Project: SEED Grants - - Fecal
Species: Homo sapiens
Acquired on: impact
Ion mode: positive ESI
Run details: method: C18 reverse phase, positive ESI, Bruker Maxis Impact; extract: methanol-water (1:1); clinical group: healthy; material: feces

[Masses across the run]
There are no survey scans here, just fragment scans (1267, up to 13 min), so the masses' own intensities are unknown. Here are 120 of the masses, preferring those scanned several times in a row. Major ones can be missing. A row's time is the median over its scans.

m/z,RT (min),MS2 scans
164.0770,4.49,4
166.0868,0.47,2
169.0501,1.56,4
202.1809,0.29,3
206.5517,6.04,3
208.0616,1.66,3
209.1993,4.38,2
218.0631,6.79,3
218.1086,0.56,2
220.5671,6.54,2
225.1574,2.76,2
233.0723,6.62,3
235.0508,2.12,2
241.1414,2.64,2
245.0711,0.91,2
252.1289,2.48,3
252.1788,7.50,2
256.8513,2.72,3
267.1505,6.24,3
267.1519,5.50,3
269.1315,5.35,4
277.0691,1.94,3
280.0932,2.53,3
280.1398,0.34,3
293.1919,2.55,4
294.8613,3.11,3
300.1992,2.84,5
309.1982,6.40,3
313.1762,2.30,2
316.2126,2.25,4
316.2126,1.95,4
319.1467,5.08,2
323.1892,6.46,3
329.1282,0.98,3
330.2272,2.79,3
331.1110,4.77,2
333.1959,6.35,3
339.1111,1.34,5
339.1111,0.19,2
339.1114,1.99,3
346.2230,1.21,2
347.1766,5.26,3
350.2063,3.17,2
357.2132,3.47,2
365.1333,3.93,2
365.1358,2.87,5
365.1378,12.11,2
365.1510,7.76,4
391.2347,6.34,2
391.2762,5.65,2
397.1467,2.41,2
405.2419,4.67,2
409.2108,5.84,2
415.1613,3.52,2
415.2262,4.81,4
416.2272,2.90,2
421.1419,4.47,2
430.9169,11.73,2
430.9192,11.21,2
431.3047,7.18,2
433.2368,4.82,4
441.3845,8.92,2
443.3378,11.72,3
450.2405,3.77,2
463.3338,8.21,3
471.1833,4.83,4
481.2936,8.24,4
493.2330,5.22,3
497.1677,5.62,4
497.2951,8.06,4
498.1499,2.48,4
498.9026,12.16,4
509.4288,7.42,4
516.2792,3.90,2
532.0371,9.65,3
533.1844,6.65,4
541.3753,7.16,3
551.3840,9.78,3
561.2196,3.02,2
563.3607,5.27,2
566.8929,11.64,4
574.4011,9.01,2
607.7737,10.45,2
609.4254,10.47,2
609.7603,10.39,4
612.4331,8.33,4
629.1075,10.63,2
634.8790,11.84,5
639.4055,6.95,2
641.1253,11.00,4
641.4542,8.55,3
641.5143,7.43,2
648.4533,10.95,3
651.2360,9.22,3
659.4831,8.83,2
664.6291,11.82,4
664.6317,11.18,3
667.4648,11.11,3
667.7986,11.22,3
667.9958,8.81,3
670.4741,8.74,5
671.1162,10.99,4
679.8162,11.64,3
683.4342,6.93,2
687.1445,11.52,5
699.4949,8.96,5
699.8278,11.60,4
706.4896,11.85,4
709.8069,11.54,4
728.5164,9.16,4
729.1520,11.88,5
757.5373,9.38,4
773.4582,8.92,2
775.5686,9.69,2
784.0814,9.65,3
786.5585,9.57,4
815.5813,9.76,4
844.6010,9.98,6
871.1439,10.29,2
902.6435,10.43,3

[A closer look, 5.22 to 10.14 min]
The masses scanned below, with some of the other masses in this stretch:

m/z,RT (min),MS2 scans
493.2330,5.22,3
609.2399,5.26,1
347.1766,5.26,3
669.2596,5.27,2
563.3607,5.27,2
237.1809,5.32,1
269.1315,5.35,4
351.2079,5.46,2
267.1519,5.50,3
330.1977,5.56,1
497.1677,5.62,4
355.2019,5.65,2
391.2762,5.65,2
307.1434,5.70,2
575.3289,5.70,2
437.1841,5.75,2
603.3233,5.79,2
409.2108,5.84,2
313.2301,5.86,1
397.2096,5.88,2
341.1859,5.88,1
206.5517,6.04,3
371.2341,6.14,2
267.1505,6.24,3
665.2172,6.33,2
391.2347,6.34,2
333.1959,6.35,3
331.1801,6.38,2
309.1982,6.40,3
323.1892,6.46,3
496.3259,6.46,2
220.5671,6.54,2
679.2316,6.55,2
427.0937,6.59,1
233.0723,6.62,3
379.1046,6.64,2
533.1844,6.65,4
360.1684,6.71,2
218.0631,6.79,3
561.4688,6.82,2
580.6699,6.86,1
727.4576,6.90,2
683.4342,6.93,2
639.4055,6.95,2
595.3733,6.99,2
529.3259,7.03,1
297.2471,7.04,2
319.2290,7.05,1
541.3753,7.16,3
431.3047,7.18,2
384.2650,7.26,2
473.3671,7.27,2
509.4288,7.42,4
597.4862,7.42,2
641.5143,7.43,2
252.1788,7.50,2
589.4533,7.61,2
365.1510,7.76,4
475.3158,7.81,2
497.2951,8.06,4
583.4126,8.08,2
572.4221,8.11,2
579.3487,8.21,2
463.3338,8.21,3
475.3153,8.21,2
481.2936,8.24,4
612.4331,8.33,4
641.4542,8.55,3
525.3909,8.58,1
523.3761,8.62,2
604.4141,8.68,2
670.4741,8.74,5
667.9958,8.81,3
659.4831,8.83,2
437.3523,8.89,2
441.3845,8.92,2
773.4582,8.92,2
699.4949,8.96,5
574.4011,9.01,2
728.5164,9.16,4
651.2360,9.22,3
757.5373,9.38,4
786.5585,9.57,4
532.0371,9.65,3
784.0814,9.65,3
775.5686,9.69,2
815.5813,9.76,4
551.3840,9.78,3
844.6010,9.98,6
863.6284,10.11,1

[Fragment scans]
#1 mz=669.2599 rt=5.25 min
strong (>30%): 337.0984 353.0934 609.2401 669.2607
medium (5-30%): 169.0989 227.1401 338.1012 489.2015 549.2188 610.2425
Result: Precursor loses C2H4O2 to 609.2401, C6H12O6 to 489.2015.

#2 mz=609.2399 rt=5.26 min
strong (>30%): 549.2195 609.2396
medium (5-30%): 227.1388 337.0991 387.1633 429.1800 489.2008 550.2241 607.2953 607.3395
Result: Precursor loses C2H4O2 to 549.2195, C6H12O6 to 429.1800.

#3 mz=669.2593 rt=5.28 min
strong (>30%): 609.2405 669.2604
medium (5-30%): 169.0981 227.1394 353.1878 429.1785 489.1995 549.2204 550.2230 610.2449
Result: Precursor loses C2H4O2 to 609.2405, C6H12O6 to 489.1995.

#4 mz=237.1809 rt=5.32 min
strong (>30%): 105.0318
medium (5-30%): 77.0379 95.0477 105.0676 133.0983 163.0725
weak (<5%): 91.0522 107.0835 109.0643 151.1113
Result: Ranked ion formulas (unconfirmed): C10H25N2O4+, score 0.16.

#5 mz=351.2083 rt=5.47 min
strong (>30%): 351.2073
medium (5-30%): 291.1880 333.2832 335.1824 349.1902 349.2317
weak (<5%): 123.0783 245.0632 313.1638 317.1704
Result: Precursor loses C2H4O2 to 291.1880.

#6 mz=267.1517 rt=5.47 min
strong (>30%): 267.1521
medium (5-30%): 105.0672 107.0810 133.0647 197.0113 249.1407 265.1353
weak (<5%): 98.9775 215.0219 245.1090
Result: Precursor loses H2O to 249.1407. Ranked ion formulas (unconfirmed): C17H19N2O+, score 0.62. The first would be C17H18N2O as [M+H]+. Under C17H19N2O+: fragments: 249.1407 C17H17N2+, 133.0647 C9H9O+.

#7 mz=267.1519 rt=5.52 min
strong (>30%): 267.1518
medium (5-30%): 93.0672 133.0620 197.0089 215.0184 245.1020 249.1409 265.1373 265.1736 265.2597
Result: Precursor loses H2O to 249.1409.

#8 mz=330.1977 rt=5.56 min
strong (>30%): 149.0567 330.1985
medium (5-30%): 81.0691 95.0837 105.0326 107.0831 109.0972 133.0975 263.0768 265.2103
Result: Unknown.

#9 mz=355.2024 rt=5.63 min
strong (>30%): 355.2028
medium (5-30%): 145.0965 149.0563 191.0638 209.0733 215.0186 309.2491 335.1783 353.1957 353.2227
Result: Tentative composition C21H27N2O3+.

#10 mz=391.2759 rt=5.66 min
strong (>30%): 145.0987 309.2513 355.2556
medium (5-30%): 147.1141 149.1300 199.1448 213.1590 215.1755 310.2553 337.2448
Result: Precursor loses 2 H2O to 355.2556, 3 H2O to 337.2448.

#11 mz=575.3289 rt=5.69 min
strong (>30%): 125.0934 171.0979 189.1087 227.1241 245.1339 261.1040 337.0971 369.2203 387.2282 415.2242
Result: No confident match or formula.

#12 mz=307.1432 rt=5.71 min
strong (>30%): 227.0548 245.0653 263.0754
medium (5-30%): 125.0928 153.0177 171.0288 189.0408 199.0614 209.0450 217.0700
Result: Tentative composition C13H23O8+. The call may need more than this one scan. Confidence 0.51.
Fragment ions:
- m/z 153.0177 C7H5O4+
- m/z 189.0408 C7H9O6+
- m/z 209.0450 C10H9O5+
- m/z 217.0700 C9H13O6+
- m/z 227.0548 C10H11O6+
- m/z 245.0653 C10H13O7+
- m/z 263.0754 C10H15O8+

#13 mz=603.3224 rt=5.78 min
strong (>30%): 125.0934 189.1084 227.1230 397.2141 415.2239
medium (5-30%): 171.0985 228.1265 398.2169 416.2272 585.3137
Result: Precursor loses H2O to 585.3137.

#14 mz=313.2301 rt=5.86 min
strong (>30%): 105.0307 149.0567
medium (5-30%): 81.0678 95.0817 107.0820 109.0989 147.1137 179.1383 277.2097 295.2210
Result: Precursor loses H2O to 295.2210, 2 H2O to 277.2097.

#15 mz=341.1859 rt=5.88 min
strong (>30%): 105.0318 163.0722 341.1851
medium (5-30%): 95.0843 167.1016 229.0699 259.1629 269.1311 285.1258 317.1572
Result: Precursor loses C4H8 to 285.1258.

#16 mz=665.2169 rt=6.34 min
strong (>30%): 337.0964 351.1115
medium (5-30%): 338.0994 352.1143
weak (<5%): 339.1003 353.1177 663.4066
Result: Ranked ion formulas (unconfirmed): C42H33O8+, score 0.14.

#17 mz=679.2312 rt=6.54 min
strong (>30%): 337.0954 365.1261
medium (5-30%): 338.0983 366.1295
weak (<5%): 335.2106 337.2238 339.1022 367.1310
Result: Ranked ion formulas (unconfirmed): C43H35O8+, score 0.10.

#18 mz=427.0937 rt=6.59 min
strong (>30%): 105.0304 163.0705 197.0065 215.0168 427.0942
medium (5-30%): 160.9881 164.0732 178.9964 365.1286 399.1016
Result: Precursor loses CO to 399.1016. Ranked ion formulas (unconfirmed): C16H19N4O8S+, score 0.09.

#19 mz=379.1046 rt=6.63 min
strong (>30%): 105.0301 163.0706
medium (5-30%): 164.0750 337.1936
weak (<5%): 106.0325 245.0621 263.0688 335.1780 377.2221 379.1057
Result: Unassigned.

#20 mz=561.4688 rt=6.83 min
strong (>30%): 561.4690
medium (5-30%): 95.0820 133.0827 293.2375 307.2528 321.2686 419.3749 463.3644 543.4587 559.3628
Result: Precursor loses H2O to 543.4587.

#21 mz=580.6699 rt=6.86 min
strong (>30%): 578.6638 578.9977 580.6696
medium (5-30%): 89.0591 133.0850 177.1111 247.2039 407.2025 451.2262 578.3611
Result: Small ions: 89.0591 C4H9O2+. Possible markers: 89.0591 (polyethylene glycol unit).

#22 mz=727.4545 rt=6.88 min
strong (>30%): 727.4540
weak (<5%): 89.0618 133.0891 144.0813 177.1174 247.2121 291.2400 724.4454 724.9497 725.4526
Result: Tentative composition C37H68NaO12+. This ion alone may not settle the call.

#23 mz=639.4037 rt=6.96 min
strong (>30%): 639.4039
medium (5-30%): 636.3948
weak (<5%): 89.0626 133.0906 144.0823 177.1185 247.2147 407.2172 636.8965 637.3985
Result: Tentative composition C33H60NaO10+. This ion alone may not settle the call.

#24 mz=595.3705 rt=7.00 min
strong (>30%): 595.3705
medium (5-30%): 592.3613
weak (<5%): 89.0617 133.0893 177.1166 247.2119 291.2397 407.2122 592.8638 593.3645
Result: Small ions: 89.0617 C4H9O2+. Possible markers: 89.0617 (polyethylene glycol unit).

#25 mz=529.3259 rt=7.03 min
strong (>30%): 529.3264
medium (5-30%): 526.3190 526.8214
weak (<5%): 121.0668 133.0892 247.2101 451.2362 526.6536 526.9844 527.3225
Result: Ion formula C26H51NaO7P+; adduct and structure open. This ion alone may not settle the call.

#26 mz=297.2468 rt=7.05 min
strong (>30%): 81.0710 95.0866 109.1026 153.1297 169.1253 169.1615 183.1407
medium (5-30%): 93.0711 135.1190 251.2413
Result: Ion formula C18H33O3+; adduct and structure open.

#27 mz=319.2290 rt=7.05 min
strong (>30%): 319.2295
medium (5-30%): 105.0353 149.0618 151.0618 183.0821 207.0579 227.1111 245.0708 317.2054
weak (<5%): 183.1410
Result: Tentative composition C20H31O3+. A better scan would help confirm this.

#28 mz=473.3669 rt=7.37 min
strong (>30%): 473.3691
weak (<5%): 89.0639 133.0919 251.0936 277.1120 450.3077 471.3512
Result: Tentative composition C30H49O4+.

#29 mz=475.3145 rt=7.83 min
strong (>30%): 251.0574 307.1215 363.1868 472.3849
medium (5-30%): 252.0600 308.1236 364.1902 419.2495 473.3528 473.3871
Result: Tentative composition C34H39N2+.

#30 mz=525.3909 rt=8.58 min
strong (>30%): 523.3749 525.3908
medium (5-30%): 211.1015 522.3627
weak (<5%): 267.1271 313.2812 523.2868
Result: Ranked ion formulas (unconfirmed): C29H53N2O6+, score 0.15.

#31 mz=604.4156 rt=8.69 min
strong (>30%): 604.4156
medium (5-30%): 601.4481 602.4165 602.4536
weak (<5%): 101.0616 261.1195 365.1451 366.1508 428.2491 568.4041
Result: Small ions: 101.0616 C5H9O2+.

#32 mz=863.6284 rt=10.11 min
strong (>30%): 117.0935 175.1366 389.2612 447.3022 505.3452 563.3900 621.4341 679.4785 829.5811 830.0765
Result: Unassigned.

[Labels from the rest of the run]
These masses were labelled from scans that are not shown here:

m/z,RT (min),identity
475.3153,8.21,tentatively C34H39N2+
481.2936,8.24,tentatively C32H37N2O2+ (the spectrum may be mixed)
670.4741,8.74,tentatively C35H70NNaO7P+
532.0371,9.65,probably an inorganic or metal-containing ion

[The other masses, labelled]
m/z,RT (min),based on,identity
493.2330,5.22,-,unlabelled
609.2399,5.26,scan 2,unlabelled
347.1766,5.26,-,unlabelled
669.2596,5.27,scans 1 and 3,unlabelled
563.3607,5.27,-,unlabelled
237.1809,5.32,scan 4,unlabelled
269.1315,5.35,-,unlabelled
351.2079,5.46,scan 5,unlabelled
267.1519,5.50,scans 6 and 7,unlabelled
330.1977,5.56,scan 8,unlabelled
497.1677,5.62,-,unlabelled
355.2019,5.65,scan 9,tentatively C21H27N2O3+
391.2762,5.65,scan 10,unlabelled
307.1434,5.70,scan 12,tentatively C13H23O8+
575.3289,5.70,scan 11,unlabelled
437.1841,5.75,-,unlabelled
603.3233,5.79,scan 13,unlabelled
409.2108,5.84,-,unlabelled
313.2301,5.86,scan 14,unlabelled
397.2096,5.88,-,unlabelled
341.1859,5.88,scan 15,unlabelled
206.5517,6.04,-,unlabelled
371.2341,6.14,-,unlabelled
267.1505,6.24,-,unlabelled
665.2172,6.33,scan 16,unlabelled
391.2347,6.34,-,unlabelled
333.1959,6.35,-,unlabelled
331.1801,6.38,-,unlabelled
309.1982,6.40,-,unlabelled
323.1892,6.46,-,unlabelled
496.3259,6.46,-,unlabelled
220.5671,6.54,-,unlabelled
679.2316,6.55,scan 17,unlabelled
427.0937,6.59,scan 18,unlabelled
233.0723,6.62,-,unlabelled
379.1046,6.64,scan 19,unlabelled
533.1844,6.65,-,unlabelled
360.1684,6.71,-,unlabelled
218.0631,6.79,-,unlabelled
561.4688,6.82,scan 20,unlabelled
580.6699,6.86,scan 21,unlabelled
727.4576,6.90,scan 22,"tentatively C37H68NaO12+, in a PEG-type series, so probably a contaminant"
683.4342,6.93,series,"likely a PEG-type polymer or detergent, in a series 44.026 Da apart in neutral mass"
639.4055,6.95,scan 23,tentatively C33H60NaO10+
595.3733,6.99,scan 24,unlabelled
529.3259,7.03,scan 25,probably C26H51NaO7P+
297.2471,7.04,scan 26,probably C18H33O3+
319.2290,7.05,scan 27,tentatively C20H31O3+
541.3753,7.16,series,"likely a PEG-type polymer or detergent, in a series 44.026 Da apart in neutral mass"
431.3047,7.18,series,"likely a PEG-type polymer or detergent, in a series 44.026 Da apart in neutral mass"
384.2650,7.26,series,"likely a PEG-type polymer or detergent, in a series 44.026 Da apart in neutral mass"
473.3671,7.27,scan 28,tentatively C30H49O4+
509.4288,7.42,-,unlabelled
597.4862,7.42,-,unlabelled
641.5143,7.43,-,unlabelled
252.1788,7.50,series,"likely a PEG-type polymer or detergent, in a series 44.026 Da apart in neutral mass"
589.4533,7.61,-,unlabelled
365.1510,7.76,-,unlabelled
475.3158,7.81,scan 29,tentatively C34H39N2+
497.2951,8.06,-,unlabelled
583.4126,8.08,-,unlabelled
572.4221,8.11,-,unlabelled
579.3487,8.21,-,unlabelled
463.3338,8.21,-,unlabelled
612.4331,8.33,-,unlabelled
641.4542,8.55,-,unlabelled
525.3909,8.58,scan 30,unlabelled
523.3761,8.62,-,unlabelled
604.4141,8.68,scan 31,unlabelled
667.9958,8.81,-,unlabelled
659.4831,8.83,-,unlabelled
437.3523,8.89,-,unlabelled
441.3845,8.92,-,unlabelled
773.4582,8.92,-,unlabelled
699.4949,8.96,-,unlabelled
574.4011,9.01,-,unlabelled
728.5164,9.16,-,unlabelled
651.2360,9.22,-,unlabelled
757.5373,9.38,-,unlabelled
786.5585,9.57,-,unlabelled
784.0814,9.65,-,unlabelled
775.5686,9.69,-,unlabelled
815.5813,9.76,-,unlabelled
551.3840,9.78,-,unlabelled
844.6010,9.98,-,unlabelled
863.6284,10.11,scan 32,unlabelled